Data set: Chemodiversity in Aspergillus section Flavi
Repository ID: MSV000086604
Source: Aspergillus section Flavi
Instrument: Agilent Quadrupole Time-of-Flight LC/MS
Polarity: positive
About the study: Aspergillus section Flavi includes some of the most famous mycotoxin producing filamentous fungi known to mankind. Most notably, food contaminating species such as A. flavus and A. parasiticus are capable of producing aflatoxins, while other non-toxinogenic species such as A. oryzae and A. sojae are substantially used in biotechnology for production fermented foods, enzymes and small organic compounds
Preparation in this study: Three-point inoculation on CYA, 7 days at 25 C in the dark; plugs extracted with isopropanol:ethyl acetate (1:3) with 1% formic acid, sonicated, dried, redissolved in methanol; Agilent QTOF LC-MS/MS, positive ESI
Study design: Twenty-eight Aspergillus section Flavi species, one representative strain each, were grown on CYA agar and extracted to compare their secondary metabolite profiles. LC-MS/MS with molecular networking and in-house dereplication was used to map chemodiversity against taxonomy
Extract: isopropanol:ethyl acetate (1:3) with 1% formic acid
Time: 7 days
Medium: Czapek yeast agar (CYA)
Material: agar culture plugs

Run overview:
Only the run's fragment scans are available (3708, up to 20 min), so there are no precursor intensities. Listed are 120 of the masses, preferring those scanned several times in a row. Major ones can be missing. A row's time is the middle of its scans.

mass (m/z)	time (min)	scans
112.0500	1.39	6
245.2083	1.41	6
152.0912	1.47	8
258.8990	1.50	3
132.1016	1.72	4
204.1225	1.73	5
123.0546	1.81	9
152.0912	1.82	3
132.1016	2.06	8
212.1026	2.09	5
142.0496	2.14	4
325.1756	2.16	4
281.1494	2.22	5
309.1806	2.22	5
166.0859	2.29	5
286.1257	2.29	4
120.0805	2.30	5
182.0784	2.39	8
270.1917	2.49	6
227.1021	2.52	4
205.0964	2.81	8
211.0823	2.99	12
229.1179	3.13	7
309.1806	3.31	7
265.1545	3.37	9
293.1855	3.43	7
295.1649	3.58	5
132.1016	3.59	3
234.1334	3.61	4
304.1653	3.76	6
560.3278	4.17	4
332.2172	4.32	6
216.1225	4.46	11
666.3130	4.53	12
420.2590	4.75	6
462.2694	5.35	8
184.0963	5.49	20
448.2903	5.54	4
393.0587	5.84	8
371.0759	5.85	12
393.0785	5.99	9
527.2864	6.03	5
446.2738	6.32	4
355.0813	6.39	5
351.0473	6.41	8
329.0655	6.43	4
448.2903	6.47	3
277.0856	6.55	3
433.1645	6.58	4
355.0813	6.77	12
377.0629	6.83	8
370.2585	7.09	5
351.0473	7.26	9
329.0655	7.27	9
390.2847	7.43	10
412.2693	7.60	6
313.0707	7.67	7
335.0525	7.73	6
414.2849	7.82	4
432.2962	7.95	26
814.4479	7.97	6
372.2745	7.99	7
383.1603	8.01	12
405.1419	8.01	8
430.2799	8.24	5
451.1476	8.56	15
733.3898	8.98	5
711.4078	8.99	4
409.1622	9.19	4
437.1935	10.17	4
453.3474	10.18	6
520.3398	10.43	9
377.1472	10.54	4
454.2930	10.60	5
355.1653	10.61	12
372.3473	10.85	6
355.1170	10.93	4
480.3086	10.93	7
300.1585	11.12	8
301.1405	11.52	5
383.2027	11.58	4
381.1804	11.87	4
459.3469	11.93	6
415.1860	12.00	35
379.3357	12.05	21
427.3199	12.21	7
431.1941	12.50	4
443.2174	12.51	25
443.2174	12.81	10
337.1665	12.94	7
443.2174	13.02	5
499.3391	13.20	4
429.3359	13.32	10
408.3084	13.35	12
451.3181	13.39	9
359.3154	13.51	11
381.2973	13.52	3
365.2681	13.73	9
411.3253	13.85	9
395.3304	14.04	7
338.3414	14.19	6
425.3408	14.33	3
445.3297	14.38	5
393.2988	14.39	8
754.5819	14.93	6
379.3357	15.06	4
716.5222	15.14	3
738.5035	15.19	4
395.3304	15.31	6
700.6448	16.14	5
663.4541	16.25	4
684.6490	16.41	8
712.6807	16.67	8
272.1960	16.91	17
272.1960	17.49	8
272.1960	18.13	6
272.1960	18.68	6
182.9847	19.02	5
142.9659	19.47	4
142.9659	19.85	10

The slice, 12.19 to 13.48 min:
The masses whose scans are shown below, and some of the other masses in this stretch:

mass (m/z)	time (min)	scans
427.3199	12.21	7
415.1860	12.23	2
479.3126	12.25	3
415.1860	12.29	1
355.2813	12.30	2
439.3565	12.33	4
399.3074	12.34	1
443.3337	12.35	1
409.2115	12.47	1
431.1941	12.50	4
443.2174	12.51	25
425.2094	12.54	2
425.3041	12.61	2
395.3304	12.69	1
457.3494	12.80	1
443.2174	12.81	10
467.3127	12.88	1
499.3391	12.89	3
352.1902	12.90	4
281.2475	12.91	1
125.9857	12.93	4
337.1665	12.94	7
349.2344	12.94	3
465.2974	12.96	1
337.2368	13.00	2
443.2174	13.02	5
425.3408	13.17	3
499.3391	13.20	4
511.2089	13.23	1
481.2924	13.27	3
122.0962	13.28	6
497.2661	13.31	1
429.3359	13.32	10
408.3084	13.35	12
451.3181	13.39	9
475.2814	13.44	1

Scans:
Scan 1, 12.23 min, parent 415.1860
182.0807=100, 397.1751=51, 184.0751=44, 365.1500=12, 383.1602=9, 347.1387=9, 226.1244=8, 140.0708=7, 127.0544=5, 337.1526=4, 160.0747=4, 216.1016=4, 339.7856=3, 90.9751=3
Level 4: C22H26N2O6 | [M+H]+.
Peak assignments: 127.0544 C10H7+; 140.0708 C7H10NO2+; 182.0807 C9H12NO3+; 184.0751 C12H10NO+; 337.1526 C20H21N2O3+ (C2H6O3 lost); 347.1387 C21H19N2O3+; 365.1500 C21H21N2O4+; 383.1602 C21H23N2O5+ (CH4O lost); 397.1751 C22H25N2O5+ (H2O lost)

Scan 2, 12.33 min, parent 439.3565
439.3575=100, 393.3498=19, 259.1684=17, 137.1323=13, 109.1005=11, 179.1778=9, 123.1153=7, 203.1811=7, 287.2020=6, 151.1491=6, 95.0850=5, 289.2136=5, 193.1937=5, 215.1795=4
Ion formula C30H47O2+; adduct and structure open. Confidence 1.00.
Peak assignments: 95.0850 C7H11+; 109.1005 C8H13+; 137.1323 C10H17+; 193.1937 C14H25+; 215.1795 C16H23+; 259.1684 C17H23O2+ (C13H24 lost); 393.3498 C29H45+ (CH2O2 lost); 439.3575 C30H47O2+ precursor

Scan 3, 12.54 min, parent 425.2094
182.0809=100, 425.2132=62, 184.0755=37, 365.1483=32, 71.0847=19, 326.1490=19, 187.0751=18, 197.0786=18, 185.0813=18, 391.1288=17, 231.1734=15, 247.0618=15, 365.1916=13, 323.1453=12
By mass alone: 71.0847 C5H11+. No formula scored well. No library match.

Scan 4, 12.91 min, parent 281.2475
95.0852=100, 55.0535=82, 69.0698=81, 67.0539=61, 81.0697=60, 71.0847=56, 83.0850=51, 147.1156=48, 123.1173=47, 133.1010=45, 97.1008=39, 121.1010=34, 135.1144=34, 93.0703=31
Ion formula C18H33O2+; adduct and structure open. Confidence 1.00. Likely class: Fatty Acyls.
Peak assignments: 55.0535 C4H7+; 67.0539 C5H7+; 69.0698 C5H9+; 71.0847 C5H11+; 81.0697 C6H9+; 83.0850 C6H11+ (C12H22O2 lost); 93.0703 C7H9+ (C11H24O2 lost); 95.0852 C7H11+ (C11H22O2 lost); 97.1008 C7H13+ (C11H20O2 lost); 121.1010 C9H13+ (C9H20O2 lost); 123.1173 C9H15+ (C9H18O2 lost); 133.1010 C10H13+; 147.1156 C11H15+

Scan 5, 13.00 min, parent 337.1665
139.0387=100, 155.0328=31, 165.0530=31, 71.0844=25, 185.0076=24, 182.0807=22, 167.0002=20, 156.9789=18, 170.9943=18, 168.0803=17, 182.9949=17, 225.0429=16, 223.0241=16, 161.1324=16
By mass alone: 161.1324 C12H17+, 71.0844 C5H11+. No formula scored well. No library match.

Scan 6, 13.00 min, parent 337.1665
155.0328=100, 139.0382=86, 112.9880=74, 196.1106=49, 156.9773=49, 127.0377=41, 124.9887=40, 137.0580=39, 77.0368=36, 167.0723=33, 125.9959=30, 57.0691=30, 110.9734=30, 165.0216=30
By mass alone: 57.0691 C4H9+. No formula scored well. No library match.

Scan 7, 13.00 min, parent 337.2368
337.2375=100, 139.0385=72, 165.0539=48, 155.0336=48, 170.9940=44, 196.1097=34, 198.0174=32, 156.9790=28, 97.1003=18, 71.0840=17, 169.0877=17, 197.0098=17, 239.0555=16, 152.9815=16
Ion formula C20H33O4+; adduct and structure open.

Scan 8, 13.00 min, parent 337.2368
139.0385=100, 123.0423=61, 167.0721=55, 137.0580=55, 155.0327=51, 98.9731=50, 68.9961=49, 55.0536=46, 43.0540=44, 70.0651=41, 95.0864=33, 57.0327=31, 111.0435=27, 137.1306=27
By mass alone: 70.0651 C4H8N+, 57.0327 C3H5O+, 55.0536 C4H7+, 43.0540 C3H7+. Possible markers: 70.0651 (proline immonium). No formula scored well. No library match.

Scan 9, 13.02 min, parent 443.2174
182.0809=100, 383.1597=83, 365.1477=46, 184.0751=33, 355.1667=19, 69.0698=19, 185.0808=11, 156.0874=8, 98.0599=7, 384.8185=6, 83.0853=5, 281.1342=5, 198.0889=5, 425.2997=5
By mass alone: 83.0853 C6H11+, 69.0698 C5H9+. No formula scored well. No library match.

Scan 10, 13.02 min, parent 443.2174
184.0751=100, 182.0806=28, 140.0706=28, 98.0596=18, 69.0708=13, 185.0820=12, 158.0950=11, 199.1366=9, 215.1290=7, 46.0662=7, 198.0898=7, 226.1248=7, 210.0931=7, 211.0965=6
By mass alone: 140.0706 C7H10NO2+. No formula scored well. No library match.

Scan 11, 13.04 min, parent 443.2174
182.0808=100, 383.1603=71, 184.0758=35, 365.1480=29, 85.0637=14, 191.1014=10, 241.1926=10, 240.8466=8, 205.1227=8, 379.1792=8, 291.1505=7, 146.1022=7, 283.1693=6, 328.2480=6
Tentative formulas, best first: C24H31N2O6+ 0.77. If right, neutral C24H30N2O6, [M+H]+. Under C24H31N2O6+: fragments: 383.1603 C21H23N2O5+, 365.1480 C21H21N2O4+, 283.1693 C19H23O2+, 205.1227 C13H17O2+, 191.1014 C7H15N2O4+, 184.0758 C12H10NO+, 182.0808 C9H12NO3+, 85.0637 C5H9O+. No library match.

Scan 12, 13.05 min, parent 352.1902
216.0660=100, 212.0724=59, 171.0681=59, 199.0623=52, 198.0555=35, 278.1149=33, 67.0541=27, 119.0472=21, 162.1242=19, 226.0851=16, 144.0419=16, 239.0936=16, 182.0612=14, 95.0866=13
Tentative composition C22H26NO3+. Confidence 0.81.
Peak assignments: 67.0541 C5H7+; 171.0681 C11H9NO+•; 198.0555 C12H8NO2+ (C10H18O lost); 199.0623 C12H9NO2+•; 216.0660 C12H10NO3+ (C10H16 lost); 226.0851 C14H12NO2+ (C8H14O lost); 239.0936 C15H13NO2+•

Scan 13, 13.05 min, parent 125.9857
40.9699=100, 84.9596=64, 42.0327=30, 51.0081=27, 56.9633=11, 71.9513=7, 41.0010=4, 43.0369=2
Likely inorganic or metal-containing ion. Confidence 0.80.

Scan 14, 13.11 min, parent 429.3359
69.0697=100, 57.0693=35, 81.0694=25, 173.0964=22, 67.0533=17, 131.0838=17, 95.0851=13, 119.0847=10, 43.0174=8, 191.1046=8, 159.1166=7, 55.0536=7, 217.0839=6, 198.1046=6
[M+H]+ of C28H44O3; best candidate, uncertain: Ergosterol peroxide, CC(C)C(C)C=CC(C)C1CCC2C1(C)CCC1C23C=CC2(CC(O)CCC12C)OO3. Confidence 0.63.
Peak assignments: 43.0174 C2H3O+; 55.0536 C4H7+; 57.0693 C4H9+; 67.0533 C5H7+; 69.0697 C5H9+; 81.0694 C6H9+; 95.0851 C7H11+; 119.0847 C9H11+; 159.1166 C12H15+; 173.0964 C12H13O+
Ranked candidates for C28H44O3 [M+H]+: Ergosterol peroxide, CC(C)C(C)C=CC(C)C1CCC2C1(C)CCC1C23C=CC2(CC(O)CCC12C)OO3, p=0.63; CC(C)C(C)C=CC(C)C1CCC2C3C4=CC5(CC(O)CCC5(C)C3CCC12C)OO4, p=0.05; 3beta,5alpha-dihydroxyergosta-7,22-dien-6-one, CC(C)C(C)C=CC(C)C1CCC2C3=CC(=O)C4(O)CC(O)CCC4(C)C3CCC21C, p=0.05; not listed, p=0.27

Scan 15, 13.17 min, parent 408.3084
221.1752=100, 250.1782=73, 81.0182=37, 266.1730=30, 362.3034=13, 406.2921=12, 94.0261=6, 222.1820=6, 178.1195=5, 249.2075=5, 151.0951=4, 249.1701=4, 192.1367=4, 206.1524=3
Losses from the precursor: CH2O2 to 362.3034. Tentative formulas, best first: C24H42NO4+ 0.86. If right, neutral C24H41NO4, [M+H]+. Under C24H42NO4+: fragment formulas: 362.3034 C23H40NO2+, 266.1730 C15H24NO3+, 250.1782 C15H24NO2+, 221.1752 C11H25O4+, 151.0951 C6H15O4+. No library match.

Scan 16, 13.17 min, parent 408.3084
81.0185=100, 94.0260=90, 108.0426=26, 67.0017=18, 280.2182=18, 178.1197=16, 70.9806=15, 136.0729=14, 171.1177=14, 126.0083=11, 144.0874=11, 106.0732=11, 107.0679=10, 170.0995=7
Tentative formulas, best first: C24H42NO4+ 0.14. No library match.

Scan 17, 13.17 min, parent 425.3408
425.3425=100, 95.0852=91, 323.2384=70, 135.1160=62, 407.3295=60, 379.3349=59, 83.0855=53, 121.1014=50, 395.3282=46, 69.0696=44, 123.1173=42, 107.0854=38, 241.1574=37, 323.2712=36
Ion formula C29H45O2+; adduct and structure open. Confidence 0.95.
Peak assignments: 69.0696 C5H9+; 83.0855 C6H11+; 95.0852 C7H11+; 107.0854 C8H11+; 121.1014 C9H13+; 123.1173 C9H15+; 135.1160 C10H15+; 241.1574 C17H21O+ (C12H24O lost); 323.2712 C24H35+ (C5H10O2 lost); 379.3349 C28H43+ (CH2O2 lost); 395.3282 C28H43O+ (CH2O lost); 407.3295 C29H43O+ (H2O lost); 425.3425 C29H45O2+ precursor

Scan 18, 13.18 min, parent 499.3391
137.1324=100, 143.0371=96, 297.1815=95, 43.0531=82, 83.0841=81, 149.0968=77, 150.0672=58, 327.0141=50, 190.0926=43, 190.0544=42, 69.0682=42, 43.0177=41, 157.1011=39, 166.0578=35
Tentative composition C31H47O5+. This scan alone may not settle the call.

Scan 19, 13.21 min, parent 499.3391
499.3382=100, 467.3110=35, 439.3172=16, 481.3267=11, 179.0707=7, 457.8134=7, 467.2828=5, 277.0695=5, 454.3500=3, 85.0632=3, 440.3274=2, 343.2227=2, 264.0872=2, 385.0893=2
C29H48NaO5+; most likely C29H48O5 as [M+Na]+. No structure assigned. Confidence 0.80.
Peak assignments: 179.0707 C10H11O3+; 343.2227 C20H32NaO3+ (C9H16O2 lost); 439.3172 C27H44NaO3+ (C2H4O2 lost); 467.3110 C28H44NaO4+ (CH4O lost); 481.3267 C29H46NaO4+ (H2O lost); 499.3382 C29H48NaO5+ precursor
Ranked candidates for C29H48O5 [M+Na]+: CCCC(C)C1OC1CC(C)C=CC=C(C)C1OC(=O)CC(O)CCC(C)(OC)CC=CC1C, p=0.30; COC1C=C2C3(O)CCC(C(C)C=CC(C)C(C)C)C3(C)CCC2(O)C2(C)CCC(O)CC12O, p=0.06; not listed, p=0.64

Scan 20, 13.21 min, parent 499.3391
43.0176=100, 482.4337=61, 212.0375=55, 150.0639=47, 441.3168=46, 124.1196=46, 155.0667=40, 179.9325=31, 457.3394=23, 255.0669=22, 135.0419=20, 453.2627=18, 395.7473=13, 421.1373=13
Tentative composition C31H47O5+. This scan alone may not settle the call. Some main peaks are unassigned, so the spectrum may be mixed.

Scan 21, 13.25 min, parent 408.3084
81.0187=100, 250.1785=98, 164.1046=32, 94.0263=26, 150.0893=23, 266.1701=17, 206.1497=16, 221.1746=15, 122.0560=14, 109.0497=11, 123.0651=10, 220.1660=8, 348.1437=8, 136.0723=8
Tentative formulas, best first: C24H42NO4+ 0.40. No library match.

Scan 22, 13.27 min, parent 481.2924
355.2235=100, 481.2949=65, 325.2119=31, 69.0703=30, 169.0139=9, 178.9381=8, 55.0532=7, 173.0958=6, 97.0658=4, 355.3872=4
Tentative formulas, best first: C23H46O8P+ 0.57. If right, neutral C23H45O8P, [M+H]+. Under C23H46O8P+: fragments: 355.2235 C16H36O6P+, 325.2119 C15H34O5P+, 173.0958 C12H13O+, 69.0703 C5H9+, 55.0532 C4H7+. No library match.

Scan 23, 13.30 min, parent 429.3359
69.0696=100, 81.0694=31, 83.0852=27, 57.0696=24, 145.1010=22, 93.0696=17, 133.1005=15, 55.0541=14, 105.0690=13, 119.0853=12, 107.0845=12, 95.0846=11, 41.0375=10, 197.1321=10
C28H44O3, [M+H]+: Ergosterol peroxide or an isomer (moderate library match). C12CCC(C(C)C=CC(C)C(C)C)C1(C)CCC1C23C=CC2(CC(O)CCC12C)OO3. Belongs to Lipids and lipid-like molecules / Steroids and steroid derivatives.
Peak assignments: 55.0541 C4H7+; 57.0696 C4H9+; 69.0696 C5H9+; 81.0694 C6H9+; 83.0852 C6H11+; 93.0696 C7H9+; 95.0846 C7H11+; 105.0690 C8H9+; 107.0845 C8H11+; 119.0853 C9H11+; 133.1005 C10H13+; 145.1010 C11H13+

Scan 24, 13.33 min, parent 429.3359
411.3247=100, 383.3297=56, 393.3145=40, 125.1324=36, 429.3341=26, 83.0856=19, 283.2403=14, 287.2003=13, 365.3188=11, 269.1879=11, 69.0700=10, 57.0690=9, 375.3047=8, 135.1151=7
Ion formula C28H45O3+; adduct and structure open. Confidence 1.00.
Peak assignments: 57.0690 C4H9+; 69.0700 C5H9+; 83.0856 C6H11+; 125.1324 C9H17+; 269.1879 C19H25O+ (C9H20O2 lost); 283.2403 C21H31+ (C7H14O3 lost); 287.2003 C19H27O2+ (C9H18O lost); 365.3188 C27H41+ (CH2O2 + H2O lost); 375.3047 C28H39+ (3 H2O lost); 383.3297 C27H43O+ (CH2O2 lost); 393.3145 C28H41O+ (2 H2O lost); 411.3247 C28H43O2+ (H2O lost); 429.3341 C28H45O3+ precursor

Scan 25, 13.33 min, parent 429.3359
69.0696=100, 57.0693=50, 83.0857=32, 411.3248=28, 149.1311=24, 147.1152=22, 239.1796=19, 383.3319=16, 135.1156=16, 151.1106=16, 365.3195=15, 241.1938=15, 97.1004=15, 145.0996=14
Ion formula C28H45O3+; adduct and structure open. Confidence 1.00. Likely class: Steroids and steroid derivatives.
Peak assignments: 57.0693 C4H9+; 69.0696 C5H9+; 83.0857 C6H11+; 97.1004 C7H13+; 135.1156 C10H15+; 149.1311 C11H17+; 151.1106 C10H15O+; 239.1796 C18H23+ (C10H22O3 lost); 241.1938 C18H25+ (C10H20O3 lost); 365.3195 C27H41+ (CH2O2 + H2O lost); 383.3319 C27H43O+ (CH2O2 lost); 411.3248 C28H43O2+ (H2O lost)

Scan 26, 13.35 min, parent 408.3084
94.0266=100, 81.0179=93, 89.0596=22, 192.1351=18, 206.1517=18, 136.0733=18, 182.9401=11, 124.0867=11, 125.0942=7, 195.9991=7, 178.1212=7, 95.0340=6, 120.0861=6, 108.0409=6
By mass alone: 95.0340 C3H3N4+, 89.0596 C4H9O2+. Possible markers: 89.0596 (polyethylene glycol unit). Tentative formulas, best first: C24H42NO4+ 0.23. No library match.

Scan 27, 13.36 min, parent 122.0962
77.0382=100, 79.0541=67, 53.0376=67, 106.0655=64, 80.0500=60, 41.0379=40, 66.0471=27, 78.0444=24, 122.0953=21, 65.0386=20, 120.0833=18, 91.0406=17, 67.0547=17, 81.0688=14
Ion formula C8H12N+; adduct and structure open. Confidence 1.00. Likely class: Pyridines and derivatives.
Peak assignments: 41.0379 C3H5+ (C5H7N lost); 53.0376 C4H5+ (C4H7N lost); 65.0386 C5H5+ (C3H7N lost); 67.0547 C5H7+ (C3H5N lost); 77.0382 C6H5+ (C2H7N lost); 79.0541 C6H7+ (C2H5N lost); 80.0500 C5H6N+ (C3H6 lost); 81.0688 C6H9+ (C2H3N lost); 106.0655 C7H8N+ (CH4 lost); 122.0953 C8H12N+ precursor

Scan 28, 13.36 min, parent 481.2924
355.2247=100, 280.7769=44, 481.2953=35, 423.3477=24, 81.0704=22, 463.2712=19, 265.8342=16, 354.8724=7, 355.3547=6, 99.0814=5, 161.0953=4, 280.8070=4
C28H42NaO5+; most likely C28H42O5 as [M+Na]+. No structure assigned. This scan alone may not settle the call. Confidence 0.74.
Peak assignments: 81.0704 C6H9+; 161.0953 C11H13O+; 481.2953 C28H42NaO5+ precursor
Ranked candidates for C28H42O5 [M+Na]+: Chaxine B, CC(C)C(C)C=CC(C)C1CCC2C(=CC(=O)OC3(C)CCC(O)CC3=O)C(=O)CCC21C, p=0.29; not listed, p=0.71

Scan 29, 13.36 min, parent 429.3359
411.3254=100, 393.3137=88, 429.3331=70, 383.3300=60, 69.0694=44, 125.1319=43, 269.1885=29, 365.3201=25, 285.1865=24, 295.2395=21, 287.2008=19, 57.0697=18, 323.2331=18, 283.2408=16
Ion formula C28H45O3+; adduct and structure open. Confidence 1.00.
Peak assignments: 57.0697 C4H9+; 69.0694 C5H9+; 125.1319 C9H17+; 269.1885 C19H25O+ (C9H20O2 lost); 283.2408 C21H31+ (C7H14O3 lost); 287.2008 C19H27O2+ (C9H18O lost); 295.2395 C22H31+ (C6H14O3 lost); 365.3201 C27H41+ (CH2O2 + H2O lost); 383.3300 C27H43O+ (CH2O2 lost); 393.3137 C28H41O+ (2 H2O lost); 411.3254 C28H43O2+ (H2O lost); 429.3331 C28H45O3+ precursor

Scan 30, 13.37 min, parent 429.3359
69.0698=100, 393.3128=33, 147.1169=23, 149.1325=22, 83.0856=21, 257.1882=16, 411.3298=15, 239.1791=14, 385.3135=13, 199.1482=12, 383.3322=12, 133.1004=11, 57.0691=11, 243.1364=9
Ion formula C28H45O3+; adduct and structure open. Confidence 1.00.
Peak assignments: 57.0691 C4H9+; 69.0698 C5H9+; 83.0856 C6H11+; 133.1004 C10H13+; 147.1169 C11H15+; 149.1325 C11H17+; 199.1482 C15H19+; 239.1791 C18H23+ (C10H22O3 lost); 243.1364 C16H19O2+ (C12H26O lost); 257.1882 C18H25O+ (C10H20O2 lost); 383.3322 C27H43O+ (CH2O2 lost); 393.3128 C28H41O+ (2 H2O lost)

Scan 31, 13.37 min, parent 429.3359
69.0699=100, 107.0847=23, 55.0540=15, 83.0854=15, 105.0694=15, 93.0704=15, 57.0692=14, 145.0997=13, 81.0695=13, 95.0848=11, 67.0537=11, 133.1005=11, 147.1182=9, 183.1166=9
C28H44O3, [M+H]+: Ergosterol peroxide or an isomer (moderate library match). CC(C)C(C)C=CC(C)C1CCC2C1(C)CCC1C23C=CC2(CC(O)CCC12C)OO3. Compound class: Steroids and steroid derivatives.
Peak assignments: 55.0540 C4H7+; 57.0692 C4H9+; 67.0537 C5H7+; 69.0699 C5H9+; 81.0695 C6H9+; 83.0854 C6H11+; 93.0704 C7H9+; 95.0848 C7H11+; 105.0694 C8H9+; 107.0847 C8H11+; 133.1005 C10H13+

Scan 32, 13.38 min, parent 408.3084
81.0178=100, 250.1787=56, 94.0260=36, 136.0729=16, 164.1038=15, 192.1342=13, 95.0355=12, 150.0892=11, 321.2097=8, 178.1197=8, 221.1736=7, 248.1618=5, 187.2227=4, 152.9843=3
Tentative formulas, best first: C24H42NO4+ 0.21. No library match.

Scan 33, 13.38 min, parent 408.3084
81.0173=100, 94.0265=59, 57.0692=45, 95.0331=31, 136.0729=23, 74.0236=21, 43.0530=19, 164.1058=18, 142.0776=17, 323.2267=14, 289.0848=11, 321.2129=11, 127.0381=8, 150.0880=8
By mass alone: 74.0236 C2H4NO2+, 57.0692 C4H9+. Tentative formulas, best first: C24H42NO4+ 0.36. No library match.

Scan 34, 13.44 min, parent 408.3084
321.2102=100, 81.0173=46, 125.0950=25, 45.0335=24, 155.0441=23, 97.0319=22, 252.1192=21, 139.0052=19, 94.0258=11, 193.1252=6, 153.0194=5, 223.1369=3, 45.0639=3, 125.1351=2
By mass alone: 155.0441 C6H7N2O3+, 45.0335 C2H5O+. No formula scored well. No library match.

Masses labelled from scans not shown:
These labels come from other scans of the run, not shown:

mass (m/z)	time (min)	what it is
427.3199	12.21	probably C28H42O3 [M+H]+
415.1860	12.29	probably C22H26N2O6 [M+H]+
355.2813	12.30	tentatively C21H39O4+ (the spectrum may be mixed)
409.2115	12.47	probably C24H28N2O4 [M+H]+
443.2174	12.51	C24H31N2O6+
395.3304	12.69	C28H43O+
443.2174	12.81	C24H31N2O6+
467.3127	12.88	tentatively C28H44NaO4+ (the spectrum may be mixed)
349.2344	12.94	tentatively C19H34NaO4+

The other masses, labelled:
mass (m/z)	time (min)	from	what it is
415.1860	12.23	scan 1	probably C22H26N2O6 [M+H]+
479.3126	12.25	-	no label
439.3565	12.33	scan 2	C30H47O2+
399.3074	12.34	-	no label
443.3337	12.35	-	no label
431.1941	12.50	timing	probably [M+Na]+ of the molecule that gives 409.2115 (C24H28N2O4)
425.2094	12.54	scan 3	no label
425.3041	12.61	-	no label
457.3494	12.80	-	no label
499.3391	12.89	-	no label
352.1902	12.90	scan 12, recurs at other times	tentatively C22H26NO3+ (perhaps background, or a peak's tail)
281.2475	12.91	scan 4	C18H33O2+
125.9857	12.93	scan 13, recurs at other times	probably an inorganic or metal-containing ion (perhaps background, or a peak's tail)
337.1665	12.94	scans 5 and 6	no label
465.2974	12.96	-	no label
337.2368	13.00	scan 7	probably C20H33O4+
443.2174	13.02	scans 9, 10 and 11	no label
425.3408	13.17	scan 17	C29H45O2+
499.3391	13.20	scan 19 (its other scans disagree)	probably C29H48O5 [M+Na]+
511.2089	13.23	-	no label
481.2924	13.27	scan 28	probably C28H42O5 [M+Na]+
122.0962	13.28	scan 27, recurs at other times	C8H12N+ (perhaps background, or a peak's tail)
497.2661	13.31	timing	probably [M+K]+ of the molecule that gives 481.2924 (C28H42O5)
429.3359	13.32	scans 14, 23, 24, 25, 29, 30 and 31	tentatively Ergosterol peroxide, C28H44O3 [M+H]+
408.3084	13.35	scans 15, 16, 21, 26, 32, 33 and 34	no label
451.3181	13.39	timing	probably [M+Na]+ of the molecule that gives 429.3359 (tentatively Ergosterol peroxide)
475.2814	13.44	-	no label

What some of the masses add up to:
- At 12.47 min, 2 masses probably come from one molecule, C24H28N2O4: 409.2115 [M+H]+ and 431.1941 [M+Na]+.
- At 13.27 min, 2 masses probably come from one molecule, C28H42O5: 481.2924 [M+Na]+ and 497.2661 [M+K]+.
- At 13.32 min, 2 masses probably come from one molecule, tentatively Ergosterol peroxide (C28H44O3): 429.3359 [M+H]+ and 451.3181 [M+Na]+.